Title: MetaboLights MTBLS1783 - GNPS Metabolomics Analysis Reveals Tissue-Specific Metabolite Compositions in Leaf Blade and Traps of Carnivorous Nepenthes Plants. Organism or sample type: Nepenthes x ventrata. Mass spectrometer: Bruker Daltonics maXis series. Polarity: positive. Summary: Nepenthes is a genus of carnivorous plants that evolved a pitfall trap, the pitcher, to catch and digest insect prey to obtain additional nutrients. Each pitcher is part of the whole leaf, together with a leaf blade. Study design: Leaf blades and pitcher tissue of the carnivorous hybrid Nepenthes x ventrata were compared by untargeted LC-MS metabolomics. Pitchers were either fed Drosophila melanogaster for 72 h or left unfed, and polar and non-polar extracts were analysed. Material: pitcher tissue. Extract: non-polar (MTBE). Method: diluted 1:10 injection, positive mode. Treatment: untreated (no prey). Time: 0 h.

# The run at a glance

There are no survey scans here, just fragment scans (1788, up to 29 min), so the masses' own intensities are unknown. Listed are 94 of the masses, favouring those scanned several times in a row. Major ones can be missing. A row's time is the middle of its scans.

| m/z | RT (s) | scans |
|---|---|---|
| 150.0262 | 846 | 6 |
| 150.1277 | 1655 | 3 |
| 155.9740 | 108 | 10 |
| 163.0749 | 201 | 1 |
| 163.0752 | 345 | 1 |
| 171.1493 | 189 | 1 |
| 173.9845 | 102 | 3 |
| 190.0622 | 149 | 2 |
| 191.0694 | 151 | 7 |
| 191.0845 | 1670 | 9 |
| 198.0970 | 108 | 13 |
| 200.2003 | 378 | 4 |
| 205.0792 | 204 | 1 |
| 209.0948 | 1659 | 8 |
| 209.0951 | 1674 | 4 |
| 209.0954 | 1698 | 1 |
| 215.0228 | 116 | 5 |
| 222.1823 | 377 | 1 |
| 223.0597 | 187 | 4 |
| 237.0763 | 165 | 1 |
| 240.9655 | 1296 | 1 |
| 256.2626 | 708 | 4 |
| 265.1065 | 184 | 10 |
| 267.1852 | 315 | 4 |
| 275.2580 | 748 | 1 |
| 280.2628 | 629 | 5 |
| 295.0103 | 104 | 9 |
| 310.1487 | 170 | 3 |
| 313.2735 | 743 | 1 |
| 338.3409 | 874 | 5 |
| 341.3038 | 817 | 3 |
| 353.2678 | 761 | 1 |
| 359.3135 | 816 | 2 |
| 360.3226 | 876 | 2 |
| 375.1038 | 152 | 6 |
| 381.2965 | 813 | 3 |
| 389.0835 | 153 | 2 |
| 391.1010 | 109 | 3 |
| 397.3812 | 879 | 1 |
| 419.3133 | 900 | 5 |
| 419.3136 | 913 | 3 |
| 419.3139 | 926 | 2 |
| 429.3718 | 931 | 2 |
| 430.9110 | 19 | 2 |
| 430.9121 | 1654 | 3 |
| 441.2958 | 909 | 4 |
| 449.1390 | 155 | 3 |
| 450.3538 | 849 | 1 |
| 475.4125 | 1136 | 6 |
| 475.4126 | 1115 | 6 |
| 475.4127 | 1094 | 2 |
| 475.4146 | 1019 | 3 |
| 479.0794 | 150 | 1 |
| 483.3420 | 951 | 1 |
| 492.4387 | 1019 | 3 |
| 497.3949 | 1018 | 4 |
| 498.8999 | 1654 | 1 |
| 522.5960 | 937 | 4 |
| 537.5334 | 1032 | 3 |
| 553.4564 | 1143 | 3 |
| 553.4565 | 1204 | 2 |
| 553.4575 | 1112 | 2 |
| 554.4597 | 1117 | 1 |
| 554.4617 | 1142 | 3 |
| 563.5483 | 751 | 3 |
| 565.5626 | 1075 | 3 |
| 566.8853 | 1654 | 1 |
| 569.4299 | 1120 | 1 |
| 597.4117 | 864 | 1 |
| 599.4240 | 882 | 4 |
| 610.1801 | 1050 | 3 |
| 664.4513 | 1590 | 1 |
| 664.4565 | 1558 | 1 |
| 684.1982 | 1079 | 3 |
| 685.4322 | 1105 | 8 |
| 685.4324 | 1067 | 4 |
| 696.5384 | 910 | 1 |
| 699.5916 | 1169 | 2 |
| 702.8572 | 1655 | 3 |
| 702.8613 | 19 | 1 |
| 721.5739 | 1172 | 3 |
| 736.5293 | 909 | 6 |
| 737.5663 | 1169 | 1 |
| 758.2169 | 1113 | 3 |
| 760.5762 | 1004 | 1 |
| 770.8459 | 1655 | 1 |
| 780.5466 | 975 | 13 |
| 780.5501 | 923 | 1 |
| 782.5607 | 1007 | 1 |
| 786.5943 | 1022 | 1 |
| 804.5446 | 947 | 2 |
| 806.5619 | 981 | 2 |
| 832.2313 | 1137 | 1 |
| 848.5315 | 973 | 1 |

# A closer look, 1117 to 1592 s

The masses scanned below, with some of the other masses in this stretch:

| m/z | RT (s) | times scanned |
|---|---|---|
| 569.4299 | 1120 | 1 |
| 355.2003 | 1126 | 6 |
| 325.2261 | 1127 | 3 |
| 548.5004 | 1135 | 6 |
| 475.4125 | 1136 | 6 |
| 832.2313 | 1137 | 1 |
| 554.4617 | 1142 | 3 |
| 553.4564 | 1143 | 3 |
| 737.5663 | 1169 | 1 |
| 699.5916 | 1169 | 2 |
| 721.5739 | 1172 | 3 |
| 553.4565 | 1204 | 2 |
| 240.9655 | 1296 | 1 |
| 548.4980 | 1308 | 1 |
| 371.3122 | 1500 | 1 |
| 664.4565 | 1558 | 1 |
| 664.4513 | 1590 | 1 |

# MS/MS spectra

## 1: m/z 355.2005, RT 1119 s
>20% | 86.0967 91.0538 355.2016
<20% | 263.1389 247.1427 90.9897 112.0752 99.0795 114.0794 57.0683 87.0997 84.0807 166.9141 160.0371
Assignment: Composition C21H27N2O3+; not identified further. This scan alone may not settle the call. Estimated probability 0.92.
Peak formulas, by exact mass: 84.0807: C5H10N+ | 86.0967: C5H12N+ | 91.0538: C7H7+ | 99.0795: C6H11O+ | 112.0752: C6H10NO+ | 247.1427: C14H19N2O2+ (loss of C7H8O) | 263.1389: C14H19N2O3+ (loss of C7H8) | 355.2016: precursor

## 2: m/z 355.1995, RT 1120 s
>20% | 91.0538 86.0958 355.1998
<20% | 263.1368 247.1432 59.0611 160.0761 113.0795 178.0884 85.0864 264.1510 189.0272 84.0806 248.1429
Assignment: Composition C21H27N2O3+; not identified further. This scan alone may not settle the call. Estimated probability 0.91.
Peak formulas, by exact mass: 59.0611: C2H7N2+ | 84.0806: C5H10N+ | 86.0958: C5H12N+ | 91.0538: C7H7+ | 160.0761: C10H10NO+ (loss of C11H17NO2) | 247.1432: C14H19N2O2+ (loss of C7H8O) | 248.1429: C18H18N+ (loss of C3H9NO3) | 263.1368: C14H19N2O3+ (loss of C7H8) | 355.1998: precursor

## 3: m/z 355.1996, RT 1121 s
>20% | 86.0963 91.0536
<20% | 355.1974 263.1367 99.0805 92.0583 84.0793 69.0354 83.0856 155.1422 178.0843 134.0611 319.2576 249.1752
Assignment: Composition C21H27N2O3+; not identified further. This scan alone may not settle the call. Estimated probability 0.91.
Peak formulas, by exact mass: 83.0856: C6H11+ | 86.0963: C5H12N+ | 91.0536: C7H7+ | 99.0805: C6H11O+ | 155.1422: C10H19O+ | 263.1367: C14H19N2O3+ (loss of C7H8) | 355.1974: precursor

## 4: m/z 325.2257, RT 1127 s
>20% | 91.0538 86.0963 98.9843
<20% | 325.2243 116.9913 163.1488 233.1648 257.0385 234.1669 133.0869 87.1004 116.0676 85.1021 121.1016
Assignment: Composition C21H29N2O+; not identified further. This scan alone may not settle the call. Estimated probability 0.98.
Peak formulas, by exact mass: 86.0963: C5H12N+ | 91.0538: C7H7+ | 121.1016: C9H13+ | 233.1648: C14H21N2O+ (loss of C7H8) | 325.2243: precursor

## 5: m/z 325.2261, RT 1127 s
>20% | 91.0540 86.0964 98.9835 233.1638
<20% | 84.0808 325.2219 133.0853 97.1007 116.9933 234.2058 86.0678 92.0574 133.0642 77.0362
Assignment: [M]+ of C21H29N2O, probably Denatonium, CC[N+](CC)(CC(=O)Nc1c(C)cccc1C)Cc1ccccc1. Estimated probability 0.87.
Peak formulas, by exact mass: 84.0808: C5H10N+ | 86.0964: C5H12N+ | 91.0540: C7H7+ benzyl/tropylium | 97.1007: C7H13+ | 133.0642: C9H9O+ (loss of C12H20N2) | 233.1638: C14H21N2O+ (loss of C7H8)
Structure candidates for C21H29N2O [M]+, most likely first: Denatonium, CC[N+](CC)(CC(=O)Nc1c(C)cccc1C)Cc1ccccc1, p=0.87 | other, p=0.13

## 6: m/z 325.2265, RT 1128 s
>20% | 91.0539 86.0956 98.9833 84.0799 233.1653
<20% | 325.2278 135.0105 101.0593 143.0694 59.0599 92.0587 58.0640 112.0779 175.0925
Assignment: [M]+ of C21H29N2O, probably Denatonium, CC[N+](CC)(CC(=O)Nc1c(C)cccc1C)Cc1ccccc1. Estimated probability 0.85.
Peak formulas, by exact mass: 58.0640: C3H8N+ | 59.0599: C2H7N2+ | 84.0799: C5H10N+ | 86.0956: C5H12N+ | 91.0539: C7H7+ benzyl/tropylium | 233.1653: C14H21N2O+ (loss of C7H8) | 325.2278: precursor
Structure candidates for C21H29N2O [M]+, most likely first: Denatonium, CC[N+](CC)(CC(=O)Nc1c(C)cccc1C)Cc1ccccc1, p=0.85 | other, p=0.15

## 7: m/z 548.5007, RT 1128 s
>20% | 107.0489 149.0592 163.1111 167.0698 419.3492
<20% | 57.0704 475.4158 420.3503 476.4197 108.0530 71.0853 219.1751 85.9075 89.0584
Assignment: Tentatively Irganox 1076, CCCCCCCCCCCCCCCCCCOC(=O)CCc1cc(C(C)(C)C)c(O)c(C(C)(C)C)c1 or a related isomer (C35H62O3, [M+NH4]+). Estimated probability 0.70.
Peak formulas, by exact mass: 57.0704: C4H9+ | 71.0853: C5H11+ | 107.0489: C7H7O+ | 149.0592: C9H9O2+ | 163.1111: C11H15O+ | 167.0698: C9H11O3+ | 419.3492: C27H47O3+ (loss of C8H19N) | 475.4158: C31H55O3+ (loss of C4H11N)

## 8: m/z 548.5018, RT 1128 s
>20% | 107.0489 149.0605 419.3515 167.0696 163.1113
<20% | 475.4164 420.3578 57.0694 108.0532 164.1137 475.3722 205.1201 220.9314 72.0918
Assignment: Tentatively Irganox 1076, CCCCCCCCCCCCCCCCCCOC(=O)CCc1cc(C(C)(C)C)c(O)c(C(C)(C)C)c1 or a related isomer (C35H62O3, [M+NH4]+). Estimated probability 0.70.
Peak formulas, by exact mass: 57.0694: C4H9+ | 107.0489: C7H7O+ | 163.1113: C11H15O+ | 167.0696: C9H11O3+ | 419.3515: C27H47O3+ (loss of C8H19N)

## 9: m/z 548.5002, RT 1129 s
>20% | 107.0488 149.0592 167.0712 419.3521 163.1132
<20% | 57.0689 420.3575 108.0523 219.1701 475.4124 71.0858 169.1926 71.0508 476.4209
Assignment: [M+NH4]+ of C35H62O3; probably Irganox 1076, CCCCCCCCCCCCCCCCCCOC(=O)CCc1cc(C(C)(C)C)c(O)c(C(C)(C)C)c1 or a near isomer. Estimated probability 0.70. Likely class: Fatty Acyls.
Peak formulas, by exact mass: 57.0689: C4H9+ | 71.0858: C5H11+ | 107.0488: C7H7O+ | 149.0592: C9H9O2+ | 419.3521: C27H47O3+ (loss of C8H19N) | 475.4124: C31H55O3+ (loss of C4H11N)

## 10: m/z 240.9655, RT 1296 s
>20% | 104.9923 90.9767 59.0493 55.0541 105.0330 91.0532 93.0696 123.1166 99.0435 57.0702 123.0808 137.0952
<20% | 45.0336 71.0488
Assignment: No formula scored well. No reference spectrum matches.

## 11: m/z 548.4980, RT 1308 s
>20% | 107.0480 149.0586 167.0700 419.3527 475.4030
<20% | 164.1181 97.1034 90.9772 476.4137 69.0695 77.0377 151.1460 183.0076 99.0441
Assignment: Ion formula probably C35H66NO3+. This scan alone may not settle the call. Estimated probability 0.67.
Peak formulas, by exact mass: 69.0695: C5H9+ | 77.0377: C6H5+ | 99.0441: C5H7O2+ | 107.0480: C7H7O+ | 149.0586: C9H9O2+ | 164.1181: C11H16O+• | 167.0700: C9H11O3+ | 419.3527: C27H47O3+ (loss of C8H19N)
Structure candidates for C35H62O3 [M+NH4]+, most likely first: Irganox 1076, CCCCCCCCCCCCCCCCCCOC(=O)CCc1cc(C(C)(C)C)c(O)c(C(C)(C)C)c1, p=0.20 | hexacosyl 3-(4-hydroxyphenyl)propanoate, CCCCCCCCCCCCCCCCCCCCCCCCCCOC(=O)CCc1ccc(O)cc1, p=0.06 | 3-(4-hydroxyphenyl)propyl hexacosanoate, CCCCCCCCCCCCCCCCCCCCCCCCCC(=O)OCCCc1ccc(O)cc1, p=0.04 | other, p=0.70

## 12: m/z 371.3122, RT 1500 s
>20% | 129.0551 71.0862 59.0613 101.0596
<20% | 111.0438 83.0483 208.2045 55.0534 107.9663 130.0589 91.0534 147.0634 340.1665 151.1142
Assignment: Ion formula probably C22H43O4+. This scan alone may not settle the call. Estimated probability 0.76.
Peak formulas, by exact mass: 55.0534: C4H7+ | 71.0862: C5H11+ | 83.0483: C5H7O+ | 91.0534: C7H7+ | 101.0596: C5H9O2+ | 111.0438: C6H7O2+ | 129.0551: C6H9O3+

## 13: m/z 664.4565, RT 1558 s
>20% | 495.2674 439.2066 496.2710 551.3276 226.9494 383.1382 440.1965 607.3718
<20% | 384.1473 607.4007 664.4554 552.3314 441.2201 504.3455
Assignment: [M+H]+ of C42H63O4P, probably Tris(2,4-di-tert-butylphenyl)phosphate, CC(C)(C)c1ccc(OP(=O)(Oc2ccc(C(C)(C)C)cc2C(C)(C)C)Oc2ccc(C(C)(C)C)cc2C(C)(C)C)c(C(C)(C)C)c1. What was isolated is the M+1 isotope of that ion. Estimated probability 0.75.

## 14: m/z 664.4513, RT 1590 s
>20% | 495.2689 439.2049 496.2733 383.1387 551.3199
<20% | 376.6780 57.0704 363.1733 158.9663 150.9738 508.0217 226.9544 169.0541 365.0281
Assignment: Ion formula probably C42H64O4P+. What was isolated is the M+1 isotope of that ion.

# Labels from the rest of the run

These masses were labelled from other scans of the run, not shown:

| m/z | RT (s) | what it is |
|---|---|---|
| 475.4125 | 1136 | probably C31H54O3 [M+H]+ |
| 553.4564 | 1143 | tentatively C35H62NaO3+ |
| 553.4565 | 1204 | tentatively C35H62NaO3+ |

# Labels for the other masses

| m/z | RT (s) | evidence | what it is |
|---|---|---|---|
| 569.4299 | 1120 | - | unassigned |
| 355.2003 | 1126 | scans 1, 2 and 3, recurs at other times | probably C21H27N2O3+ (perhaps background, or a peak's tail) |
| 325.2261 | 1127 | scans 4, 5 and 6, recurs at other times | likely Denatonium, C21H29N2O [M]+, usually a lab contaminant (perhaps background, or a peak's tail) |
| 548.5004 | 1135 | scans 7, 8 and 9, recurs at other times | likely Irganox 1076 or an isomer, C35H62O3 [M+NH4]+, usually a lab contaminant (perhaps background, or a peak's tail) |
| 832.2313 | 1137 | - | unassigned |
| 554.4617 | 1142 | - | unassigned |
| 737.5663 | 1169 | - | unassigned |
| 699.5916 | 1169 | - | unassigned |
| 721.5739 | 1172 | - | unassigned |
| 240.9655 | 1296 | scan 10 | unassigned |
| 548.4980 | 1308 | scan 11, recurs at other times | tentatively C35H66NO3+ (perhaps background, or a peak's tail) |
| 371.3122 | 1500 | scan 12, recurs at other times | tentatively C22H43O4+ (perhaps background, or a peak's tail) |
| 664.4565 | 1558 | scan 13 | perhaps an isotope peak of C42H64O4P+ |
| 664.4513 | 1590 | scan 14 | perhaps an isotope peak of C42H64O4P+ |